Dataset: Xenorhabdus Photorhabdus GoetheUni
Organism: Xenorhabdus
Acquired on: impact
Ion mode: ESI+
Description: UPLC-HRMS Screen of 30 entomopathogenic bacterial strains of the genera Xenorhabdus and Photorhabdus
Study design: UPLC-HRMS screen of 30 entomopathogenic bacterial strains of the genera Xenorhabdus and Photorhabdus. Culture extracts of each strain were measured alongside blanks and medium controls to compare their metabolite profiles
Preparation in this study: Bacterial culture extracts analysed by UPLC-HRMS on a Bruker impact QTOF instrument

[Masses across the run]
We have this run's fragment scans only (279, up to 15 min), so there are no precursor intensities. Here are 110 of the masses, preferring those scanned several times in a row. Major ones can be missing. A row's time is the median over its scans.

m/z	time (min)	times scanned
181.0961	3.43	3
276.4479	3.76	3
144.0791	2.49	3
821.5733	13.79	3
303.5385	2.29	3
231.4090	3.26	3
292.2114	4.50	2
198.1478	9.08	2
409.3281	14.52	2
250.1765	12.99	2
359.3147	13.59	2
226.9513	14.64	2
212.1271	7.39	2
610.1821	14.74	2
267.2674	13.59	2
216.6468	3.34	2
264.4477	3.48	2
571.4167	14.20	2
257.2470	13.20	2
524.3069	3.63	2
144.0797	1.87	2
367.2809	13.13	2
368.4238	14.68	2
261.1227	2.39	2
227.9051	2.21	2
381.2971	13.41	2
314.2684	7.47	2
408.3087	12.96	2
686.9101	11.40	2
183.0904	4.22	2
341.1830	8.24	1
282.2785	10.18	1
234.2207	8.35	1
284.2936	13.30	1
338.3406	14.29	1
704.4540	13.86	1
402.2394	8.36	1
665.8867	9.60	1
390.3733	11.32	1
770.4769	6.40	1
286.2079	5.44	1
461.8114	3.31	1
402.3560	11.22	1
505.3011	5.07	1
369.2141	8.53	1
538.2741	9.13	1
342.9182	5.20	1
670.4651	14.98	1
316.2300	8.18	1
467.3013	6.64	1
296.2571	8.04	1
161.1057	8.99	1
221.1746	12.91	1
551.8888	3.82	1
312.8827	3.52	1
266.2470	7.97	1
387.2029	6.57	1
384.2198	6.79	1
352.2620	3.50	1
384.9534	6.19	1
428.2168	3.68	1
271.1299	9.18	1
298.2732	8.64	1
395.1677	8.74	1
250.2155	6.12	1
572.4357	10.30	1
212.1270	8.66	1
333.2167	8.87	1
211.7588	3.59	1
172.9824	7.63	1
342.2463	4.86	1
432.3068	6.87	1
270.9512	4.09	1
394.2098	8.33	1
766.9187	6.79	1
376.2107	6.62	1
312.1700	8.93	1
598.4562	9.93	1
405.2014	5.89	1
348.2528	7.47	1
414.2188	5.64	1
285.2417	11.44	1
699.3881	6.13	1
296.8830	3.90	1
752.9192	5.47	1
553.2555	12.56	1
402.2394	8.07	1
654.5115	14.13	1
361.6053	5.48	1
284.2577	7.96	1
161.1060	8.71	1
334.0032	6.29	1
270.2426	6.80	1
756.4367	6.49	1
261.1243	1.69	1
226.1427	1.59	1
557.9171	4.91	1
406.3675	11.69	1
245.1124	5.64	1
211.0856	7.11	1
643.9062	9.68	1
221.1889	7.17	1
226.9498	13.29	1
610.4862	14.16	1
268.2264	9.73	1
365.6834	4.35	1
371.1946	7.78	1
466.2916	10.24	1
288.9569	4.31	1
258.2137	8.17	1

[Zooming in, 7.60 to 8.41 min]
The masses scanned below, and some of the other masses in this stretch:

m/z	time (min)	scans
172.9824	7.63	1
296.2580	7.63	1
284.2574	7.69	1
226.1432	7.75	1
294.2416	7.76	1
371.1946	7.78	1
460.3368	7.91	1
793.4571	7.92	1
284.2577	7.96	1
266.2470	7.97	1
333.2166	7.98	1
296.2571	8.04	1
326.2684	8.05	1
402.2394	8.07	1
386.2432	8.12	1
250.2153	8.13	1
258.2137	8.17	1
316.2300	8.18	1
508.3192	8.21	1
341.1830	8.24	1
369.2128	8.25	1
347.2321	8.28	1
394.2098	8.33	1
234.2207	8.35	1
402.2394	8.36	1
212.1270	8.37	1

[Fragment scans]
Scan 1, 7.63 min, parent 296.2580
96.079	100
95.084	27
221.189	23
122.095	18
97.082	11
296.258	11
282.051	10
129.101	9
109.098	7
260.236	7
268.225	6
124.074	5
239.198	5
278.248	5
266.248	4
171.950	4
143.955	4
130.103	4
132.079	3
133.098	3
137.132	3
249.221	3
Ion formula C18H34NO2+; adduct and structure open.
Peaks: 296.258: C18H34NO2+ precursor | 278.248: C18H32NO+ loss of H2O | 268.225: C16H30NO2+ loss of C2H4 | 266.248: C17H32NO+ loss of CH2O | 260.236: C18H30N+ loss of 2 H2O | 239.198: C15H27O2+ loss of C3H7N | 221.189: C15H25O+ loss of C3H9NO | 124.074: C7H10NO+ loss of C11H24O | 122.095: C8H12N+ loss of C10H22O2 | 96.079: C6H10N+ | 95.084: C7H11+

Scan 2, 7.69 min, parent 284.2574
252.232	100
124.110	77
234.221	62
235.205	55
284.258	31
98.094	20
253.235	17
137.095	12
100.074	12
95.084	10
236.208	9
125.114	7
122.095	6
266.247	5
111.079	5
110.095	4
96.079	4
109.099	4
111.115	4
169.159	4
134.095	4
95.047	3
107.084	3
Likely formula C17H33NO2 ([M+H]+, ion C17H34NO2+).
Peaks: 284.258: C17H34NO2+ precursor | 266.247: C17H32NO+ loss of H2O | 252.232: C16H30NO+ loss of CH4O | 235.205: C16H27O+ | 234.221: C16H28N+ | 137.095: C9H13O+ | 124.110: C8H14N+ loss of C9H20O2 | 122.095: C8H12N+ | 111.079: C7H11O+ loss of C10H23NO | 110.095: C7H12N+ loss of C10H22O2 | 100.074: C5H10NO+ loss of C12H24O | 98.094: C6H12N+ loss of C11H22O2 | 96.079: C6H10N+ loss of C11H24O2 | 95.084: C7H11+ loss of C10H23NO2

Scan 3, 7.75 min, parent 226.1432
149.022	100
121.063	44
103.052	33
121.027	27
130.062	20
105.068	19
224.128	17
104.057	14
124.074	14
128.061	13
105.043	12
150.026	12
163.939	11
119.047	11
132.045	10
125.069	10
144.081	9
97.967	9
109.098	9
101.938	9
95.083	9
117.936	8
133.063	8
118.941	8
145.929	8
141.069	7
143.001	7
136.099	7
Likely formula C12H19NO3 ([M+H]+, ion C12H20NO3+).

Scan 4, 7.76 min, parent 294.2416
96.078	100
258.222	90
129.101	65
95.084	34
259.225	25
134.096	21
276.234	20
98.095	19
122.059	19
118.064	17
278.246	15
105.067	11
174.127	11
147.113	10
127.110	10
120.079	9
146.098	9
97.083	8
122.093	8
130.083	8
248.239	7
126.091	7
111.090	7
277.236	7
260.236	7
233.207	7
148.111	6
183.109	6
Likely formula C18H31NO2 ([M+H]+, ion C18H32NO2+).
Peaks: 258.222: C18H28N+ loss of 2 H2O | 148.111: C10H14N+ loss of C8H18O2 | 134.096: C9H12N+ loss of C9H20O2 | 127.110: C8H15O+ loss of C10H17NO | 126.091: C7H12NO+ loss of C11H20O | 122.059: C7H8NO+ loss of C11H24O | 120.079: C8H10N+ loss of C10H22O2 | 118.064: C8H8N+ | 105.067: C8H9+ loss of C10H23NO2 | 98.095: C6H12N+ loss of C12H20O2 | 96.078: C6H10N+ loss of C12H22O2 | 95.084: C7H11+ loss of C11H21NO2

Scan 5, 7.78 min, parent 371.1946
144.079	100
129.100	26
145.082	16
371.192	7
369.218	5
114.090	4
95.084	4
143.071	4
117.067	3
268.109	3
Ion formula probably C21H27N2O4+.
Peaks: 371.192: C21H27N2O4+ precursor | 144.079: C10H10N+ | 114.090: C6H12NO+ | 95.084: C7H11+

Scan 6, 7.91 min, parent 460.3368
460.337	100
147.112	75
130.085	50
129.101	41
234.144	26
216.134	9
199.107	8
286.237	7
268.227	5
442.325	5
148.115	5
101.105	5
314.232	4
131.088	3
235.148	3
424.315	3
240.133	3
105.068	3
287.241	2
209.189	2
Likely formula C23H45N3O6 ([M+H]+, ion C23H46N3O6+).
Structure candidates for C23H45N3O6 [M+H]+, most likely first: CCCCCCCCCCCC(O)CC(=O)NC(CO)C(=O)NC(CCCCN)C(=O)O (in silico), p=0.20 | something else, p=0.80
Peaks: 460.337: C23H46N3O6+ precursor | 442.325: C23H44N3O5+ loss of H2O | 286.237: C16H32NO3+ loss of C7H14N2O3 | 268.227: C16H30NO2+ loss of C7H16N2O4 | 199.107: C9H15N2O3+ | 147.112: C6H15N2O2+ | 130.085: C6H12NO2+ | 101.105: C5H13N2+

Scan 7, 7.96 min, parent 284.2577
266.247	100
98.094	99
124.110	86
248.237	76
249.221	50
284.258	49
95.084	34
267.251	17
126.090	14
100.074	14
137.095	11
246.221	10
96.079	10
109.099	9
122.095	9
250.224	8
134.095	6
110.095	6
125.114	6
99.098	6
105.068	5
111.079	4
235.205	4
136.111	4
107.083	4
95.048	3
[M+H]+ of C17H33NO2; a weak lead is Streptoaminal-8n, CCCCCCCCC1CC(O)CC2(CCCCN2)O1 or something close to it.
Structure candidates for C17H33NO2 [M+H]+, most likely first: Streptoaminal-8n, CCCCCCCCC1CC(O)CC2(CCCCN2)O1, p=0.26 | something else, p=0.74
Peaks: 284.258: C17H34NO2+ precursor | 266.247: C17H32NO+ loss of H2O | 249.221: C17H29O+ loss of H2O + NH3 | 248.237: C17H30N+ loss of 2 H2O | 235.205: C16H27O+ | 137.095: C9H13O+ | 136.111: C9H14N+ | 134.095: C9H12N+ | 126.090: C7H12NO+ loss of C10H22O | 124.110: C8H14N+ loss of C9H20O2 | 122.095: C8H12N+ | 111.079: C7H11O+ loss of C10H23NO | 110.095: C7H12N+ loss of C10H22O2 | 109.099: C8H13+ loss of C9H21NO2 | 105.068: C8H9+ | 100.074: C5H10NO+ loss of C12H24O | 98.094: C6H12N+ loss of C11H22O2 | 96.079: C6H10N+ loss of C11H24O2 | 95.084: C7H11+ loss of C10H23NO2

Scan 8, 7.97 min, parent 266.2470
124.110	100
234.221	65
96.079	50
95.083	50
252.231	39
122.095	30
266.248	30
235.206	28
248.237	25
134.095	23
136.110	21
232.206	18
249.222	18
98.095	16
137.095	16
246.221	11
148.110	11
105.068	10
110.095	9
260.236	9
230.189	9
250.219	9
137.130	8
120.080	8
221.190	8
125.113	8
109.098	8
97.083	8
Comes out with scan 7, and together they fit one molecule, C17H33NO2, as [M+H]+ there and [M+H-H2O]+ here. So this ion is probably C17H32NO+.
Peaks: 266.248: C17H32NO+ precursor | 252.231: C16H30NO+ loss of CH2 | 249.222: C17H29O+ loss of NH3 | 248.237: C17H30N+ loss of H2O | 235.206: C16H27O+ loss of CH5N | 234.221: C16H28N+ loss of CH4O | 232.206: C16H26N+ | 221.190: C15H25O+ loss of C2H7N | 137.130: C10H17+ loss of C7H15NO | 137.095: C9H13O+ loss of C8H19N | 136.110: C9H14N+ loss of C8H18O | 134.095: C9H12N+ | 124.110: C8H14N+ loss of C9H18O | 122.095: C8H12N+ loss of C9H20O | 120.080: C8H10N+ | 110.095: C7H12N+ loss of C10H20O | 109.098: C8H13+ loss of C9H19NO | 105.068: C8H9+ | 98.095: C6H12N+ loss of C11H20O | 96.079: C6H10N+ loss of C11H22O | 95.083: C7H11+ loss of C10H21NO

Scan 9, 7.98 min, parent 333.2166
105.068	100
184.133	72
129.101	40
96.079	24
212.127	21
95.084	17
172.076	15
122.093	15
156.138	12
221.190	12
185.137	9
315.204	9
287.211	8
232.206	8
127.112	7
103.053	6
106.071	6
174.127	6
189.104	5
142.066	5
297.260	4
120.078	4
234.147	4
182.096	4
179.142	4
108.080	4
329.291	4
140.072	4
Likely formula C19H28N2O3 ([M+H]+, ion C19H29N2O3+).
Peaks: 315.204: C19H27N2O2+ loss of H2O | 287.211: C18H27N2O+ loss of CH2O2 | 232.206: C16H26N+ loss of C3H3NO3 | 221.190: C15H25O+ loss of C4H4N2O2 | 212.127: C11H18NO3+ loss of C8H11N | 184.133: C10H18NO2+ loss of C9H11NO | 174.127: C12H16N+ loss of C7H13NO3 | 172.076: C11H10NO+ loss of C8H19NO2 | 156.138: C9H18NO+ loss of C10H11NO2 | 127.112: C8H15O+ | 105.068: C8H9+ | 103.053: C8H7+ | 96.079: C6H10N+ | 95.084: C7H11+

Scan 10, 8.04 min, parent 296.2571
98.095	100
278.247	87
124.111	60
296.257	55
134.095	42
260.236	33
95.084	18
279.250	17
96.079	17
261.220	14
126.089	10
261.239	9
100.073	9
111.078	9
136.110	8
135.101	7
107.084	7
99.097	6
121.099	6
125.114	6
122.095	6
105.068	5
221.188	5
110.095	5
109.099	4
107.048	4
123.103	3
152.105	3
Ion formula C18H34NO2+; adduct and structure open.
Peaks: 296.257: C18H34NO2+ precursor | 278.247: C18H32NO+ loss of H2O | 261.220: C18H29O+ loss of H2O + NH3 | 260.236: C18H30N+ loss of 2 H2O | 221.188: C15H25O+ loss of C3H9NO | 136.110: C9H14N+ loss of C9H20O2 | 134.095: C9H12N+ | 126.089: C7H12NO+ loss of C11H22O | 124.111: C8H14N+ loss of C10H20O2 | 122.095: C8H12N+ loss of C10H22O2 | 121.099: C9H13+ loss of C9H21NO2 | 111.078: C7H11O+ loss of C11H23NO | 110.095: C7H12N+ loss of C11H22O2 | 109.099: C8H13+ loss of C10H21NO2 | 107.084: C8H11+ loss of C10H23NO2 | 105.068: C8H9+ | 100.073: C5H10NO+ loss of C13H24O | 98.095: C6H12N+ loss of C12H22O2 | 96.079: C6H10N+ | 95.084: C7H11+

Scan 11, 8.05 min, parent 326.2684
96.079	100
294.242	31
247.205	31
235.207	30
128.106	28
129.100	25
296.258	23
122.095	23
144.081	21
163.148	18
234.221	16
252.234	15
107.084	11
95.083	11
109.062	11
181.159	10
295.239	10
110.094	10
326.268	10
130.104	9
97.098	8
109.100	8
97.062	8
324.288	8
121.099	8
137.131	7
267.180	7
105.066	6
Likely formula C19H35NO3 ([M+H]+, ion C19H36NO3+).
Peaks: 326.268: C19H36NO3+ precursor | 296.258: C18H34NO2+ loss of CH2O | 294.242: C18H32NO2+ loss of CH4O | 247.205: C17H27O+ | 234.221: C16H28N+ loss of C3H8O3 | 181.159: C12H21O+ loss of C7H15NO2 | 163.148: C12H19+ loss of C7H17NO3 | 144.081: C10H10N+ | 137.131: C10H17+ loss of C9H19NO3 | 128.106: C7H14NO+ loss of C12H22O2 | 122.095: C8H12N+ | 121.099: C9H13+ | 110.094: C7H12N+ | 109.100: C8H13+ | 109.062: C7H9O+ | 107.084: C8H11+ | 97.062: C6H9O+ | 96.079: C6H10N+ | 95.083: C7H11+

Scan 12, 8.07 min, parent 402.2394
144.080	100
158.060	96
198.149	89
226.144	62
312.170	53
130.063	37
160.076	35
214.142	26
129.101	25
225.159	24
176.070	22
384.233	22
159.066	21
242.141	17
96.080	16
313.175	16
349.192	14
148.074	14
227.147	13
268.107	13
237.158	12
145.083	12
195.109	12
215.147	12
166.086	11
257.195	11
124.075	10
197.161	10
Small ions: 144.080 C10H10N+. Formula candidates: C19H36N3O4S+, score 0.32; C22H32N3O4+, score 0.09.

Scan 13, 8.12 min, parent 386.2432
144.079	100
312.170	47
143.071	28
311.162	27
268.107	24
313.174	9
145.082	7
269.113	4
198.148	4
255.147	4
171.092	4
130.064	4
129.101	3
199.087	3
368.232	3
Formula candidates: C22H32N3O3+, score 0.41.

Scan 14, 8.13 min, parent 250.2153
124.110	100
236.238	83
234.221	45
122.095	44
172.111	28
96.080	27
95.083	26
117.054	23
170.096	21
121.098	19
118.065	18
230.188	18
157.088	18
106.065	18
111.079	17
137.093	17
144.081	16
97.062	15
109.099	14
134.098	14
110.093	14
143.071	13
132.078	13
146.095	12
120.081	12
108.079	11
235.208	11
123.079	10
Ion formula probably C16H28NO+.
Peaks: 132.078: C9H10N+ | 124.110: C8H14N+ loss of C8H14O | 123.079: C8H11O+ loss of C8H17N | 122.095: C8H12N+ loss of C8H16O | 121.098: C9H13+ loss of C7H15NO | 120.081: C8H10N+ loss of C8H18O | 118.065: C8H8N+ | 111.079: C7H11O+ loss of C9H17N | 109.099: C8H13+ loss of C8H15NO | 108.079: C7H10N+ loss of C9H18O | 106.065: C7H8N+ loss of C9H20O | 97.062: C6H9O+ loss of C10H19N | 96.080: C6H10N+ loss of C10H18O | 95.083: C7H11+ loss of C9H17NO

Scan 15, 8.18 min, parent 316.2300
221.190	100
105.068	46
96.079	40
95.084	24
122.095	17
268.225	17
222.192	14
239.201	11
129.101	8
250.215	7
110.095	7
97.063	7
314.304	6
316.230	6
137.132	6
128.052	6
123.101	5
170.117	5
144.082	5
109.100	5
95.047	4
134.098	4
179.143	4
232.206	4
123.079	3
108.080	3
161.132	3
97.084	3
Neutral losses: CH4S to 268.225. Small ions: 137.132 C10H17+. Formula candidates: C17H34NO2S+, score 0.28.

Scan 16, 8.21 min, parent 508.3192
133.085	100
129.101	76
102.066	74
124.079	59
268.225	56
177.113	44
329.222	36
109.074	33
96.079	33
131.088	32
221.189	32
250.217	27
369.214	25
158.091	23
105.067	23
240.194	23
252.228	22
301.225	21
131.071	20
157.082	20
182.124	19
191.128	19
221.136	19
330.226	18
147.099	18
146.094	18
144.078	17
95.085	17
Small ions: 95.085 C7H11+.

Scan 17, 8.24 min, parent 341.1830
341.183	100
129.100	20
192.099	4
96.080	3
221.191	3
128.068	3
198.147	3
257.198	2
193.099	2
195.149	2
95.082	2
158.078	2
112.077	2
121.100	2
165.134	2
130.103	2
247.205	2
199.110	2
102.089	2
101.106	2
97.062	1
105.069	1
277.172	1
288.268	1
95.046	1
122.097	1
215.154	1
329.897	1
Small ions: 122.097 C8H12N+, 101.106 C5H13N2+, 96.080 C6H10N+.

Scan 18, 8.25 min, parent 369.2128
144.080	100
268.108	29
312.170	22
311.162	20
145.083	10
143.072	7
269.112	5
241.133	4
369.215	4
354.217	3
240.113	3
Likely formula C22H28N2O3 ([M+H]+, ion C22H29N2O3+).
Structure candidates for C22H28N2O3 [M+H]+, most likely first: Hirsutine, CCC1CN2CCc3c([nH]c4ccccc34)C2CC1C(=COC)C(=O)OC, p=0.20 | something else, p=0.80
Peaks: 369.215: C22H29N2O3+ precursor | 311.162: C20H23O3+ loss of C2H6N2 | 241.133: C15H17N2O+ loss of C7H12O2 | 144.080: C10H10N+

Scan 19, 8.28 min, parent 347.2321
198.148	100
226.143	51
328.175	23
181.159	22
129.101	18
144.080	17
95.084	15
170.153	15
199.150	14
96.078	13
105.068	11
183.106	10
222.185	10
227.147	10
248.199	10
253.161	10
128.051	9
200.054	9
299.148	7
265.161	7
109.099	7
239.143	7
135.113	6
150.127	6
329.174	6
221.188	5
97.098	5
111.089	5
[M+H]+ of C20H30N2O3; a weak lead is Nevaltophin A, CCC(C)C(=O)C(=O)N(C)C(C(=O)NCCc1ccccc1)C(C)C or something close to it.
Structure candidates for C20H30N2O3 [M+H]+, most likely first: Nevaltophin A, CCC(C)C(=O)C(=O)N(C)C(C(=O)NCCc1ccccc1)C(C)C, p=0.42 | something else, p=0.58
Peaks: 248.199: C16H26NO+ loss of C4H5NO2 | 239.143: C17H19O+ | 226.143: C12H20NO3+ loss of C8H11N | 222.185: C14H24NO+ loss of C6H7NO2 | 221.188: C15H25O+ loss of C5H6N2O2 | 198.148: C11H20NO2+ loss of C9H11NO | 181.159: C12H21O+ loss of C8H10N2O2 | 170.153: C10H20NO+ loss of C10H11NO2 | 150.127: C10H16N+ loss of C10H15NO3 | 144.080: C10H10N+ | 109.099: C8H13+ | 105.068: C8H9+ | 96.078: C6H10N+ | 95.084: C7H11+

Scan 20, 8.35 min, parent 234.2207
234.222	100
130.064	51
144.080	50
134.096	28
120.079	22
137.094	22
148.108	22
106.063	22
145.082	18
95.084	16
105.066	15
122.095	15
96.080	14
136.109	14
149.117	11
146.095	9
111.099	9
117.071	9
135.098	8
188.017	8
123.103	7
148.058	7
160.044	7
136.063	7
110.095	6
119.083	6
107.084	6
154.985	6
Ion formula probably C16H28N+.

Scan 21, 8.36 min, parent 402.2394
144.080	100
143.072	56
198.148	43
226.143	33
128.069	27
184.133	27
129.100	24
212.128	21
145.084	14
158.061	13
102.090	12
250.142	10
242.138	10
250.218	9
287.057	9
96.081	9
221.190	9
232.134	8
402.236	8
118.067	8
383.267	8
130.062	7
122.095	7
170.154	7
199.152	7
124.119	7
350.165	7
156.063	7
Small ions: 96.081 C6H10N+. Formula candidates: C19H36N3O4S+, score 0.13.

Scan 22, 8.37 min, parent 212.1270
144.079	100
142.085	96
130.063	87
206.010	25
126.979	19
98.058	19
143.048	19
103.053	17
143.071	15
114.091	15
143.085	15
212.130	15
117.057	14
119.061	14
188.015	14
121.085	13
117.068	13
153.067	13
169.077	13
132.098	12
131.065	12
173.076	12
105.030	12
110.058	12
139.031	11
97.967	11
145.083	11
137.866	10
Ion formula probably C11H18NO3+.
Peaks: 144.079: C10H10N+ | 142.085: C7H12NO2+ loss of C4H6O | 130.063: C9H8N+ | 121.085: C5H13O3+ loss of C6H5N | 117.068: C9H9+ | 114.091: C6H12NO+ loss of C5H6O2 | 110.058: C6H8NO+ loss of C5H10O2 | 103.053: C8H7+ | 98.058: C5H8NO+ loss of C6H10O2

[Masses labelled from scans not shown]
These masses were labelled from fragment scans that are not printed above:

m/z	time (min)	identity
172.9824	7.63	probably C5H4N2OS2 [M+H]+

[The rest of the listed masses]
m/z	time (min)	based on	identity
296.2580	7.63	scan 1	C18H34NO2+
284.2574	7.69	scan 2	probably C17H33NO2 [M+H]+
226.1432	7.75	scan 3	probably C12H19NO3 [M+H]+
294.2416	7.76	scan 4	probably C18H31NO2 [M+H]+
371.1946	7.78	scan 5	tentatively C21H27N2O4+
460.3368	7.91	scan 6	probably C23H45N3O6 [M+H]+
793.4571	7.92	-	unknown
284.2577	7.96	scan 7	tentatively Streptoaminal-8n or an isomer, C17H33NO2 [M+H]+
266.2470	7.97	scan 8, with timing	probably [M+H-H2O]+ of the molecule that gives 284.2577 (tentatively Streptoaminal-8n or an isomer)
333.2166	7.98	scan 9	probably C19H28N2O3 [M+H]+
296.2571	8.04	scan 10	C18H34NO2+
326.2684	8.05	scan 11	probably C19H35NO3 [M+H]+
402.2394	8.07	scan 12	unknown
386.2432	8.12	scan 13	unknown
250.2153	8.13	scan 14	tentatively C16H28NO+
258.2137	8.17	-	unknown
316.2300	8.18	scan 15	unknown
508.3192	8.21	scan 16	unknown
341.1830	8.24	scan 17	unknown
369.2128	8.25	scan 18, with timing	probably C22H28N2O3 [M+H]+, though it may just be [M+Na]+ of the molecule that gives 347.2321 (tentatively Nevaltophin A or an isomer)
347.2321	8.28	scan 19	tentatively Nevaltophin A or an isomer, C20H30N2O3 [M+H]+
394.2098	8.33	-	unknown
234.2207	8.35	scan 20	tentatively C16H28N+
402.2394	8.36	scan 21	unknown
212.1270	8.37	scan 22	tentatively C11H18NO3+

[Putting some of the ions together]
- At 7.96 min, 2 masses probably come from one molecule, tentatively Streptoaminal-8n or an isomer (C17H33NO2): 284.2577 [M+H]+ and 266.2470 [M+H-H2O]+.